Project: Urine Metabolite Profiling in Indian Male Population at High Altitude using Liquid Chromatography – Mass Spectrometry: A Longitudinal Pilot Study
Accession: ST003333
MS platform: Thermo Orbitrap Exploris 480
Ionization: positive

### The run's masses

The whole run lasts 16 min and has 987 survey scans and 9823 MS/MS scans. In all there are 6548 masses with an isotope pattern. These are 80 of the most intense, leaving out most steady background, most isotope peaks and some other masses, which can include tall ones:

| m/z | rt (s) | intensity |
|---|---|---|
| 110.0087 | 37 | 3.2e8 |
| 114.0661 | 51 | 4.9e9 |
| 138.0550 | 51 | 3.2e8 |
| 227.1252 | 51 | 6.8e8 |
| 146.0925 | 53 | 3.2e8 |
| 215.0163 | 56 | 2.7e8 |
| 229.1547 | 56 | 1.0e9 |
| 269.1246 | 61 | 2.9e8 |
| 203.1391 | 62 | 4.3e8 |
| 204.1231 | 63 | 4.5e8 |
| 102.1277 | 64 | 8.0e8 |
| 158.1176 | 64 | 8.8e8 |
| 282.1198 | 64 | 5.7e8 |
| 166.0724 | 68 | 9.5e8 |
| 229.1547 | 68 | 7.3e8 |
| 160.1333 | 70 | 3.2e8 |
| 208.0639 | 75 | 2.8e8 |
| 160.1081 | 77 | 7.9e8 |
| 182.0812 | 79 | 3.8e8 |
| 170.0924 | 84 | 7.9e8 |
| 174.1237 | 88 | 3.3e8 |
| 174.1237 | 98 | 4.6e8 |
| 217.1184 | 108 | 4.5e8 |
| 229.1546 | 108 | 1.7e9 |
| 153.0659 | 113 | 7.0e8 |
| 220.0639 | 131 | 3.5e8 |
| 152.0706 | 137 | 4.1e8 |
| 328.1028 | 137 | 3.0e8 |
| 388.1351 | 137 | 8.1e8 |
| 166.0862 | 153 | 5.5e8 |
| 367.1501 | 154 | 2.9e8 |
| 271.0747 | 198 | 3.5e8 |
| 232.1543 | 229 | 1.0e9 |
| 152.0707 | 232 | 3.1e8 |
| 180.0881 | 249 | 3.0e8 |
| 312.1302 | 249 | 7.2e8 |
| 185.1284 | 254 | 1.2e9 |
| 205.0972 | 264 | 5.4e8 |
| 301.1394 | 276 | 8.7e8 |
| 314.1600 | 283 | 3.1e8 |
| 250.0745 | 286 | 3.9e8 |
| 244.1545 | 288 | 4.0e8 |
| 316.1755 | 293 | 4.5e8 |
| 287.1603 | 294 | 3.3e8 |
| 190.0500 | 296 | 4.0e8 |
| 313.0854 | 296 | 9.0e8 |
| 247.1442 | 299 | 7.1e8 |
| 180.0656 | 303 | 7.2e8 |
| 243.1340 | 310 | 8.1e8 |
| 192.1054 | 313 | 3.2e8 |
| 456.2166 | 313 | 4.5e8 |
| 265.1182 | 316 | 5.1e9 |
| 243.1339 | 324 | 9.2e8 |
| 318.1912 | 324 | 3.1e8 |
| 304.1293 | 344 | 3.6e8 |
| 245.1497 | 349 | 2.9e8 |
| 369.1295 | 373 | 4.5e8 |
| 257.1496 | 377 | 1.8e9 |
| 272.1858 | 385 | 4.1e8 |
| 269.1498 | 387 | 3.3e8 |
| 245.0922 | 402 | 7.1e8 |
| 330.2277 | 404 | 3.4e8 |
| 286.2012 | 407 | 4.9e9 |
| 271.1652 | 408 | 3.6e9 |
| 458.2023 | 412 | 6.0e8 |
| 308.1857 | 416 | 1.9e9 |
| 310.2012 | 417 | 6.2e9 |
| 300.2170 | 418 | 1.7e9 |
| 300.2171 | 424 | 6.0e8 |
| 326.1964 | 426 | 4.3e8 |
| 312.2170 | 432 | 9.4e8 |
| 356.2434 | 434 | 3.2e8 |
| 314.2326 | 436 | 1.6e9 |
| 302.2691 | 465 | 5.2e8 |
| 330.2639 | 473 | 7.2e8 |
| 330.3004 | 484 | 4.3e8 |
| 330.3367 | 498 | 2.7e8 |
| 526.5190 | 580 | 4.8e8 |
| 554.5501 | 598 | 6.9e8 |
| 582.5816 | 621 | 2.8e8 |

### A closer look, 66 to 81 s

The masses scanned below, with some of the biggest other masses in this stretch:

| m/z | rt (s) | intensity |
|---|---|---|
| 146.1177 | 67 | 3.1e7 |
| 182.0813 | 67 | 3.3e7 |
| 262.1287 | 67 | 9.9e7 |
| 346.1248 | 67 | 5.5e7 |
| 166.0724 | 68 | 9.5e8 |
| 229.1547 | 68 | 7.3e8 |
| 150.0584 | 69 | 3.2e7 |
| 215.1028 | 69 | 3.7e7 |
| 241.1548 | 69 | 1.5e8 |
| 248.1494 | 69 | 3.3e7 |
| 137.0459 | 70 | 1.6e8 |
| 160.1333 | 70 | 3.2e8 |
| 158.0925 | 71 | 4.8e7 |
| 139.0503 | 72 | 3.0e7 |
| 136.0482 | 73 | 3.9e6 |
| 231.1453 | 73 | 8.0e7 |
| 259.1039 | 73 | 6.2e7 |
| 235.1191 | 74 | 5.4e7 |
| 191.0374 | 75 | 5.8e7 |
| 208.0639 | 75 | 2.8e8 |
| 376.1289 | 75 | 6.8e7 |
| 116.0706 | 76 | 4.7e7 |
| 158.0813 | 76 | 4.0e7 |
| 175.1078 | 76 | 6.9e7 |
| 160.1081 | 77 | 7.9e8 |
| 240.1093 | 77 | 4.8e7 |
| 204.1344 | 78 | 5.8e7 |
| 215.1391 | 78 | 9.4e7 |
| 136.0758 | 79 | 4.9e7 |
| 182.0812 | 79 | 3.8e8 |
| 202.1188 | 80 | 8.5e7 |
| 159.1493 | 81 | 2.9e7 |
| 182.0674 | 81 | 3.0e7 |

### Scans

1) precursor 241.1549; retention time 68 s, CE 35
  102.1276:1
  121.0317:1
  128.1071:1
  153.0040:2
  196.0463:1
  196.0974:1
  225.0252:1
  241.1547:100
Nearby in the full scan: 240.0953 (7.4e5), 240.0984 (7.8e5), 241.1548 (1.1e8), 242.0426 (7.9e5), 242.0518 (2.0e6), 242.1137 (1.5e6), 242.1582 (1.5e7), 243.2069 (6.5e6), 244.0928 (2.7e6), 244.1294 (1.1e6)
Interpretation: The ion is C12H21N2O3+. A better scan would help confirm this.

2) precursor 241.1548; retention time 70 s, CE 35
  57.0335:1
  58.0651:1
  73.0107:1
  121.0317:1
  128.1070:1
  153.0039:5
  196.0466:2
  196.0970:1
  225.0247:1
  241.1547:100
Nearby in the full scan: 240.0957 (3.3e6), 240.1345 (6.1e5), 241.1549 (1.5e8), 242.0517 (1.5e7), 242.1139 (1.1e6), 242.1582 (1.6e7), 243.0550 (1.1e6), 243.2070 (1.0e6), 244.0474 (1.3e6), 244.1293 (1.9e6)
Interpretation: The ion is C12H21N2O3+. A better scan would help confirm this.

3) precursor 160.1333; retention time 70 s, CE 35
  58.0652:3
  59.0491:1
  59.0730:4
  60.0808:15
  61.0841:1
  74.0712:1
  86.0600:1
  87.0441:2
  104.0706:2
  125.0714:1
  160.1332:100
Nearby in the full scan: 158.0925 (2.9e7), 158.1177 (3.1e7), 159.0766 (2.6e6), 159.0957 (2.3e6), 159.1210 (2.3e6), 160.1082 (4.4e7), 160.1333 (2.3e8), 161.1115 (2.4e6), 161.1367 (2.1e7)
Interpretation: The ion is C8H18NO2+.
Annotated peaks: 160.1332 = C8H18NO2+ precursor; 104.0706 = C4H10NO2+; 87.0441 = C4H7O2+; 86.0600 = C4H8NO+; 60.0808 = C3H10N+; 59.0491 = C3H7O+; 58.0652 = C3H8N+

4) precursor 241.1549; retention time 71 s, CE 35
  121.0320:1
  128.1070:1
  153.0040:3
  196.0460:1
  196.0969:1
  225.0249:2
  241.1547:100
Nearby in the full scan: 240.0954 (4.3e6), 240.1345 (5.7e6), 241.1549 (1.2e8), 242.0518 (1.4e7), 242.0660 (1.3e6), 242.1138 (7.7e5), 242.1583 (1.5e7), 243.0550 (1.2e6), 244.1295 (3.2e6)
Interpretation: The ion is C12H21N2O3+. A better scan would help confirm this.

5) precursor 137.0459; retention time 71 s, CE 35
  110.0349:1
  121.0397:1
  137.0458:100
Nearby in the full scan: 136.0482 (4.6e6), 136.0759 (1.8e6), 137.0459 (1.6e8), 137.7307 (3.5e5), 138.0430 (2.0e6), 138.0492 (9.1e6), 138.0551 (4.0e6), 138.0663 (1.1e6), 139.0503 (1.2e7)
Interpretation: The ion is C5H5N4O+. A better scan would help confirm this.

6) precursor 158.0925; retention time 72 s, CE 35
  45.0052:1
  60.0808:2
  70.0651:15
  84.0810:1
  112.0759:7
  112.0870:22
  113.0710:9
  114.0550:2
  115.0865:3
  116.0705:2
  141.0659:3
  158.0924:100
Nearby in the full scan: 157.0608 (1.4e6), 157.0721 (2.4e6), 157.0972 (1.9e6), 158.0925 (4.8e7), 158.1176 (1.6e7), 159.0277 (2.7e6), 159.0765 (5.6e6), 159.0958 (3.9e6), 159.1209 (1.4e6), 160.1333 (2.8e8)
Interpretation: C6H12N3O2+; most likely C6H11N3O2 as [M+H]+. No structure assigned. Likely class: Carboxylic acids and derivatives.
Annotated peaks: 158.0924 = C6H12N3O2+ precursor; 141.0659 = C6H9N2O2+; 116.0705 = C5H10NO2+; 115.0865 = C5H11N2O+; 114.0550 = C5H8NO2+; 113.0710 = C5H9N2O+; 112.0870 = C5H10N3+; 84.0810 = C5H10N+; 70.0651 = C4H8N+; 60.0808 = C3H10N+
Possible structures for C6H11N3O2 [M+H]+ (probability): 2-amino-5-(cyanoamino)pentanoic acid, N#CNCCCC(N)C(=O)O 0.30; NC1=NCCCC(C(=O)O)N1 0.23; 2-amino-2-(propyliminomethylimino)acetic acid, CCCN=CN=C(N)C(=O)O 0.04; other 0.43

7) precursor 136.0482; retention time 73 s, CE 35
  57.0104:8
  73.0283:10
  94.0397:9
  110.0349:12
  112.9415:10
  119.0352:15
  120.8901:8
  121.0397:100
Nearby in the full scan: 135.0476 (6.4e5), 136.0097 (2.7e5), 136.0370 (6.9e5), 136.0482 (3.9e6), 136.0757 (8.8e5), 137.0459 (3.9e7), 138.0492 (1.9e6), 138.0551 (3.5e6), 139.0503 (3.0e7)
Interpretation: The ion is C4H7N3NaO+. This ion alone may not settle the call. Much of the strong signal is not assigned to this ion.

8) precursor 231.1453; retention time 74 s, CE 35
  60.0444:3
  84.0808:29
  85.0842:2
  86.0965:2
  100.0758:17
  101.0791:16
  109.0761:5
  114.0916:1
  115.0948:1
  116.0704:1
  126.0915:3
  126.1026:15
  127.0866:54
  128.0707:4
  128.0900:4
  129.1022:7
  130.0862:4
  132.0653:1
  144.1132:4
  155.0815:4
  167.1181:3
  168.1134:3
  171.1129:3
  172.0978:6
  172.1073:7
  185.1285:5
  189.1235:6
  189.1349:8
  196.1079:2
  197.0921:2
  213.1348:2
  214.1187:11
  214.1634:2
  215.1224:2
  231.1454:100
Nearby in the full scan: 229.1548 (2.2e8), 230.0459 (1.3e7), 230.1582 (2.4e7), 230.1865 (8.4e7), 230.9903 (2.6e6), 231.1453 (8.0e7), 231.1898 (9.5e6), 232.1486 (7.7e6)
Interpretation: [M+H]+ of C9H18N4O3; best candidate, uncertain: 2-acetamido-6-(diaminomethylideneamino)hexanoic acid, CC(=O)NC(CCCCN=C(N)N)C(=O)O. Likely class: Carboxylic acids and derivatives.
Annotated peaks: 231.1454 = C9H19N4O3+ precursor; 214.1187 = C9H16N3O3+; 189.1349 = C7H17N4O2+; 189.1235 = C8H17N2O3+; 172.1073 = C7H14N3O2+; 172.0978 = C8H14NO3+; 171.1129 = C8H15N2O2+; 168.1134 = C8H14N3O+; 155.0815 = C7H11N2O2+; 144.1132 = C6H14N3O+; 130.0862 = C6H12NO2+; 129.1022 = C6H13N2O+; 128.0707 = C6H10NO2+; 127.0866 = C6H11N2O+; 126.1026 = C6H12N3+; 126.0915 = C7H12NO+; 109.0761 = C6H9N2+; 100.0758 = C5H10NO+; 84.0808 = C5H10N+; 60.0444 = C2H6NO+
Possible structures for C9H18N4O3 [M+H]+ (probability): 2-acetamido-6-(diaminomethylideneamino)hexanoic acid, CC(=O)NC(CCCCN=C(N)N)C(=O)O 0.59; other 0.41

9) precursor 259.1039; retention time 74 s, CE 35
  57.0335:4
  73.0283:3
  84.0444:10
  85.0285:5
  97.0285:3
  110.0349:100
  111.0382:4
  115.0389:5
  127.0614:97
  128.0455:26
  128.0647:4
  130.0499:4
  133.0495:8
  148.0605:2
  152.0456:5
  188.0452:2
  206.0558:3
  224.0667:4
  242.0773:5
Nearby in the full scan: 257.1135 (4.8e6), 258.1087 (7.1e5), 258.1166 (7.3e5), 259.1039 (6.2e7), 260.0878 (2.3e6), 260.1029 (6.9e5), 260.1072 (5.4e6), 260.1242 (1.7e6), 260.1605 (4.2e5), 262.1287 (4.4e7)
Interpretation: Level 2: Acadesine | C9H14N4O5 | [M+H]+ | N=C(O)c1ncn(C2OC(CO)C(O)C2O)c1N. Compound class: Imidazole ribonucleosides and ribonucleotides.
Annotated peaks: 242.0773 = C9H12N3O5+; 224.0667 = C9H10N3O4+; 206.0558 = C9H8N3O3+; 188.0452 = C9H6N3O2+; 152.0456 = C6H6N3O2+; 133.0495 = C5H9O4+ (*C1OC(CO)C(O)C1O); 128.0455 = C4H6N3O2+; 127.0614 = C4H7N4O+ (*n1cnc(C(=N)O)c1N); 115.0389 = C5H7O3+; 110.0349 = C4H4N3O+; 97.0285 = C5H5O2+; 85.0285 = C4H5O2+; 73.0283 = C3H5O2+; 57.0335 = C3H5O+

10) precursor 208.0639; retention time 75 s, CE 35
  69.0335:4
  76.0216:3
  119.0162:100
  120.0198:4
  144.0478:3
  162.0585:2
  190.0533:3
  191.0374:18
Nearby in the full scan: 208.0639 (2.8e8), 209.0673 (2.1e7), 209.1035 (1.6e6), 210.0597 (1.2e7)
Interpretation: The ion is C7H14NO4S+. Likely class: Carboxylic acids and derivatives.
Annotated peaks: 191.0374 = C7H11O4S+; 119.0162 = C4H7O2S+; 69.0335 = C4H5O+

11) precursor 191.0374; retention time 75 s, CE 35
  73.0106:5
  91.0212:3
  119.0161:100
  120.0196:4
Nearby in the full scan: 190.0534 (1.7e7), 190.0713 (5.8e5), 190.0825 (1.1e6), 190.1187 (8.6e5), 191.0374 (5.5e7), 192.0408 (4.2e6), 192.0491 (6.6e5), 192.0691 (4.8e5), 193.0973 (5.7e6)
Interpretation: Elutes with scan 10, whose fragments include this mass, so it may be a piece formed before the scan. From this scan alone: The ion is C7H11O4S+.
Annotated peaks: 119.0161 = C4H7O2S+; 73.0106 = C3H5S+

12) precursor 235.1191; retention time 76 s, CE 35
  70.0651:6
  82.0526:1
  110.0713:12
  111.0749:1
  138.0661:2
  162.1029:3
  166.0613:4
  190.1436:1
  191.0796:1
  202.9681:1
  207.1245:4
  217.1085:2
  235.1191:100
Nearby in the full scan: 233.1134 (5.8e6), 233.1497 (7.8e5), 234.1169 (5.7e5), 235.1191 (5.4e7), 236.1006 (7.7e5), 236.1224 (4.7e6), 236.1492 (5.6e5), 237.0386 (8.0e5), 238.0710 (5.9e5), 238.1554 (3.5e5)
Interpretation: Level 2: Cyclo(his-pro) | C11H14N4O2 | [M+H]+ | C1(=O)C(Cc2cnc[nH]2)NC(=O)C2CCCN12. Compound class: Organic acids and derivatives / Carboxylic acids and derivatives.
Annotated peaks: 235.1191 = C11H15N4O2+ precursor; 217.1085 = C11H13N4O+; 207.1245 = C10H15N4O+; 166.0613 = C7H8N3O2+; 162.1029 = C9H12N3+; 138.0661 = C6H8N3O+; 110.0713 = C5H8N3+; 70.0651 = C4H8N+

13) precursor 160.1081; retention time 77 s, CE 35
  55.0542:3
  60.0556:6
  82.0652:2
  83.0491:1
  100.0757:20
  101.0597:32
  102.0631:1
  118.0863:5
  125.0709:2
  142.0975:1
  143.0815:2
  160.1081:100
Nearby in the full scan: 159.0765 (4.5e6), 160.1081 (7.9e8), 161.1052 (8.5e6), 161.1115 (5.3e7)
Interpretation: C6H14N3O2+; most likely C6H13N3O2 as [M+H]+. No structure assigned.
Annotated peaks: 160.1081 = C6H14N3O2+ precursor; 143.0815 = C6H11N2O2+; 125.0709 = C6H9N2O+; 118.0863 = C5H12NO2+; 101.0597 = C5H9O2+; 100.0757 = C5H10NO+; 82.0652 = C5H8N+; 55.0542 = C4H7+
Possible structures for C6H13N3O2 [M+H]+ (probability): delta-guanidinovaleric acid, N=C(N)NCCCCC(=O)O 0.31; other 0.69

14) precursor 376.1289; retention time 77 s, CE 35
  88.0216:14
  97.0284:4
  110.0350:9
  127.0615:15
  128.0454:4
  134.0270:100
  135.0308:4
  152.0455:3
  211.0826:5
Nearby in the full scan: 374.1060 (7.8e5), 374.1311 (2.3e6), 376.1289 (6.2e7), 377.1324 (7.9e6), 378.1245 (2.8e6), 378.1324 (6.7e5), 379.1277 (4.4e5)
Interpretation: Likely NC(=O)c1ncn(C2OC(CSCCC(N)C(=O)O)C(O)C2O)c1N (C13H21N5O6S, [M+H]+). Likely class: 5'-deoxyribonucleosides.
Annotated peaks: 211.0826 = C8H11N4O3+; 134.0270 = C4H8NO2S+ (*SCCC(N)C(=O)O); 127.0615 = C4H7N4O+ (*n1cnc(C(N)=O)c1N); 110.0350 = C4H4N3O+; 97.0284 = C5H5O2+; 88.0216 = C3H6NS+
Possible structures for C13H21N5O6S [M+H]+ (probability): NC(=O)c1ncn(C2OC(CSCCC(N)C(=O)O)C(O)C2O)c1N 0.77; other 0.23

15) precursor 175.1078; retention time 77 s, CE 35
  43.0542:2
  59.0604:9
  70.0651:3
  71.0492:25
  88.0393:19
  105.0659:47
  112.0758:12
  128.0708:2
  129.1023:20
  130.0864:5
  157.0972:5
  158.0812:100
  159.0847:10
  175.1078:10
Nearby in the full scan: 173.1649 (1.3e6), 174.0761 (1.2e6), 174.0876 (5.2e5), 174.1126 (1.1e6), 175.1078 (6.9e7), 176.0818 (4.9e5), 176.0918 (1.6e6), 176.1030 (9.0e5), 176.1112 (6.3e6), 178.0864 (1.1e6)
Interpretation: C7H15N2O3+; most likely C7H14N2O3 as [M+H]+. No structure assigned. Likely class: Carboxylic acids and derivatives.
Annotated peaks: 175.1078 = C7H15N2O3+ precursor; 158.0812 = C7H12NO3+; 157.0972 = C7H13N2O2+; 130.0864 = C6H12NO2+; 129.1023 = C6H13N2O+; 112.0758 = C6H10NO+; 105.0659 = C3H9N2O2+; 88.0393 = C3H6NO2+; 71.0492 = C4H7O+; 59.0604 = C2H7N2+
Possible structures for C7H14N2O3 [M+H]+ (probability): 2-amino-3-(butanoylamino)propanoic acid, CCCC(=O)NCC(N)C(=O)O 0.21; CCCC(=O)NC(CN)C(=O)O (in silico) 0.07; other 0.72

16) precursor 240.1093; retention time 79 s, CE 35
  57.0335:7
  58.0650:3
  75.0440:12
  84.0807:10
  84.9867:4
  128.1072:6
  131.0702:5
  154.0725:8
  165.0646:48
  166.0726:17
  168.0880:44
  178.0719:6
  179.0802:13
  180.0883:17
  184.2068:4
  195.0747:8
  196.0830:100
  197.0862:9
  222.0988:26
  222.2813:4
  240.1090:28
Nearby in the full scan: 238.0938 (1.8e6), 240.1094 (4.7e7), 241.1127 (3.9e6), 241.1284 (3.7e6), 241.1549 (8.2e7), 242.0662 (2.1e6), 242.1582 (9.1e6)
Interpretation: C9H14N5O3+; most likely C9H13N5O3 as [M+H]+. No structure assigned. Likely class: Pteridines and derivatives.
Annotated peaks: 240.1090 = C9H14N5O3+ precursor; 222.0988 = C9H12N5O2+; 196.0830 = C7H10N5O2+; 180.0883 = C7H10N5O+; 179.0802 = C7H9N5O+•; 178.0719 = C7H8N5O+; 168.0880 = C6H10N5O+; 166.0726 = C6H8N5O+; 165.0646 = C6H7N5O+•; 154.0725 = C5H8N5O+; 131.0702 = C6H11O3+; 128.1072 = C7H14NO+; 84.0807 = C5H10N+; 75.0440 = C3H7O2+; 57.0335 = C3H5O+
Possible structures for C9H13N5O3 [M+H]+ (probability): Dihydrobiopterin, CC(O)C(O)C1=Nc2c([nH]c(N)nc2=O)NC1 0.21; other 0.79

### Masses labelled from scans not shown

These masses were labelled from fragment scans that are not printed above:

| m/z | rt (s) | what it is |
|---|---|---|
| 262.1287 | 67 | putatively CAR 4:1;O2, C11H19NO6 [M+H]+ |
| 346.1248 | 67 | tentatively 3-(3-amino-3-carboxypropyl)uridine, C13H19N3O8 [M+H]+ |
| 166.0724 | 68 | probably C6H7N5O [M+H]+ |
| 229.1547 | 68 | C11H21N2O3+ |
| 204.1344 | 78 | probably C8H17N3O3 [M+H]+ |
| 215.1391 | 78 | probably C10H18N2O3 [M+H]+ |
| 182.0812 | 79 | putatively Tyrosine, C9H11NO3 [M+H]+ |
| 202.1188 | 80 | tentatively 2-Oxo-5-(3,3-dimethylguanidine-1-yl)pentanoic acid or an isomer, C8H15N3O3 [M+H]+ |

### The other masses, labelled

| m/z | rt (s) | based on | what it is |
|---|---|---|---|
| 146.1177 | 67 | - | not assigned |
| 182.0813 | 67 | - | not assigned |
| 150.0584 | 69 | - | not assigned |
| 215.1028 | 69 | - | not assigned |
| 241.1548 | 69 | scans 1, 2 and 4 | probably C12H21N2O3+ |
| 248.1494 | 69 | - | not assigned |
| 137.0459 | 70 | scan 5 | probably C5H5N4O+ |
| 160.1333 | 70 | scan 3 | C8H18NO2+ |
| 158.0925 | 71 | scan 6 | probably C6H11N3O2 [M+H]+ |
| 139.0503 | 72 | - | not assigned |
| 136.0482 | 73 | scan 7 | probably C4H7N3NaO+ (the spectrum may be mixed) |
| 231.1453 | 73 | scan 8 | tentatively 2-acetamido-6-(diaminomethylideneamino)hexanoic acid, C9H18N4O3 [M+H]+ |
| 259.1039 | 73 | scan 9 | putatively Acadesine, C9H14N4O5 [M+H]+ |
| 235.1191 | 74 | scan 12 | putatively Cyclo(his-pro), C11H14N4O2 [M+H]+ |
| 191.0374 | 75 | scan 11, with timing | C7H11O4S+, probably an in-source fragment of the molecule that gives 208.0639 (C7H14NO4S+) |
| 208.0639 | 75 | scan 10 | C7H14NO4S+ |
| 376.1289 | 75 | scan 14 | likely NC(=O)c1ncn(C2OC(CSCCC(N)C(=O)O)C(O)C2O)c1N, C13H21N5O6S [M+H]+ |
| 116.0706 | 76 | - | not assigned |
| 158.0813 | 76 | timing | probably [M+H-NH3]+ of the molecule that gives 175.1078 (C7H14N2O3) |
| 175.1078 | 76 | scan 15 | probably C7H14N2O3 [M+H]+ |
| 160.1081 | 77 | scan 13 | probably C6H13N3O2 [M+H]+ |
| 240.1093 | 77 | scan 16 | probably C9H13N5O3 [M+H]+ |
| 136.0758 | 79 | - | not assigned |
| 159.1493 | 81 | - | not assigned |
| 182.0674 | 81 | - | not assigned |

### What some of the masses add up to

- At 76 s, 2 masses probably come from one molecule, C7H14N2O3: 175.1078 [M+H]+ and 158.0813 [M+H-NH3]+.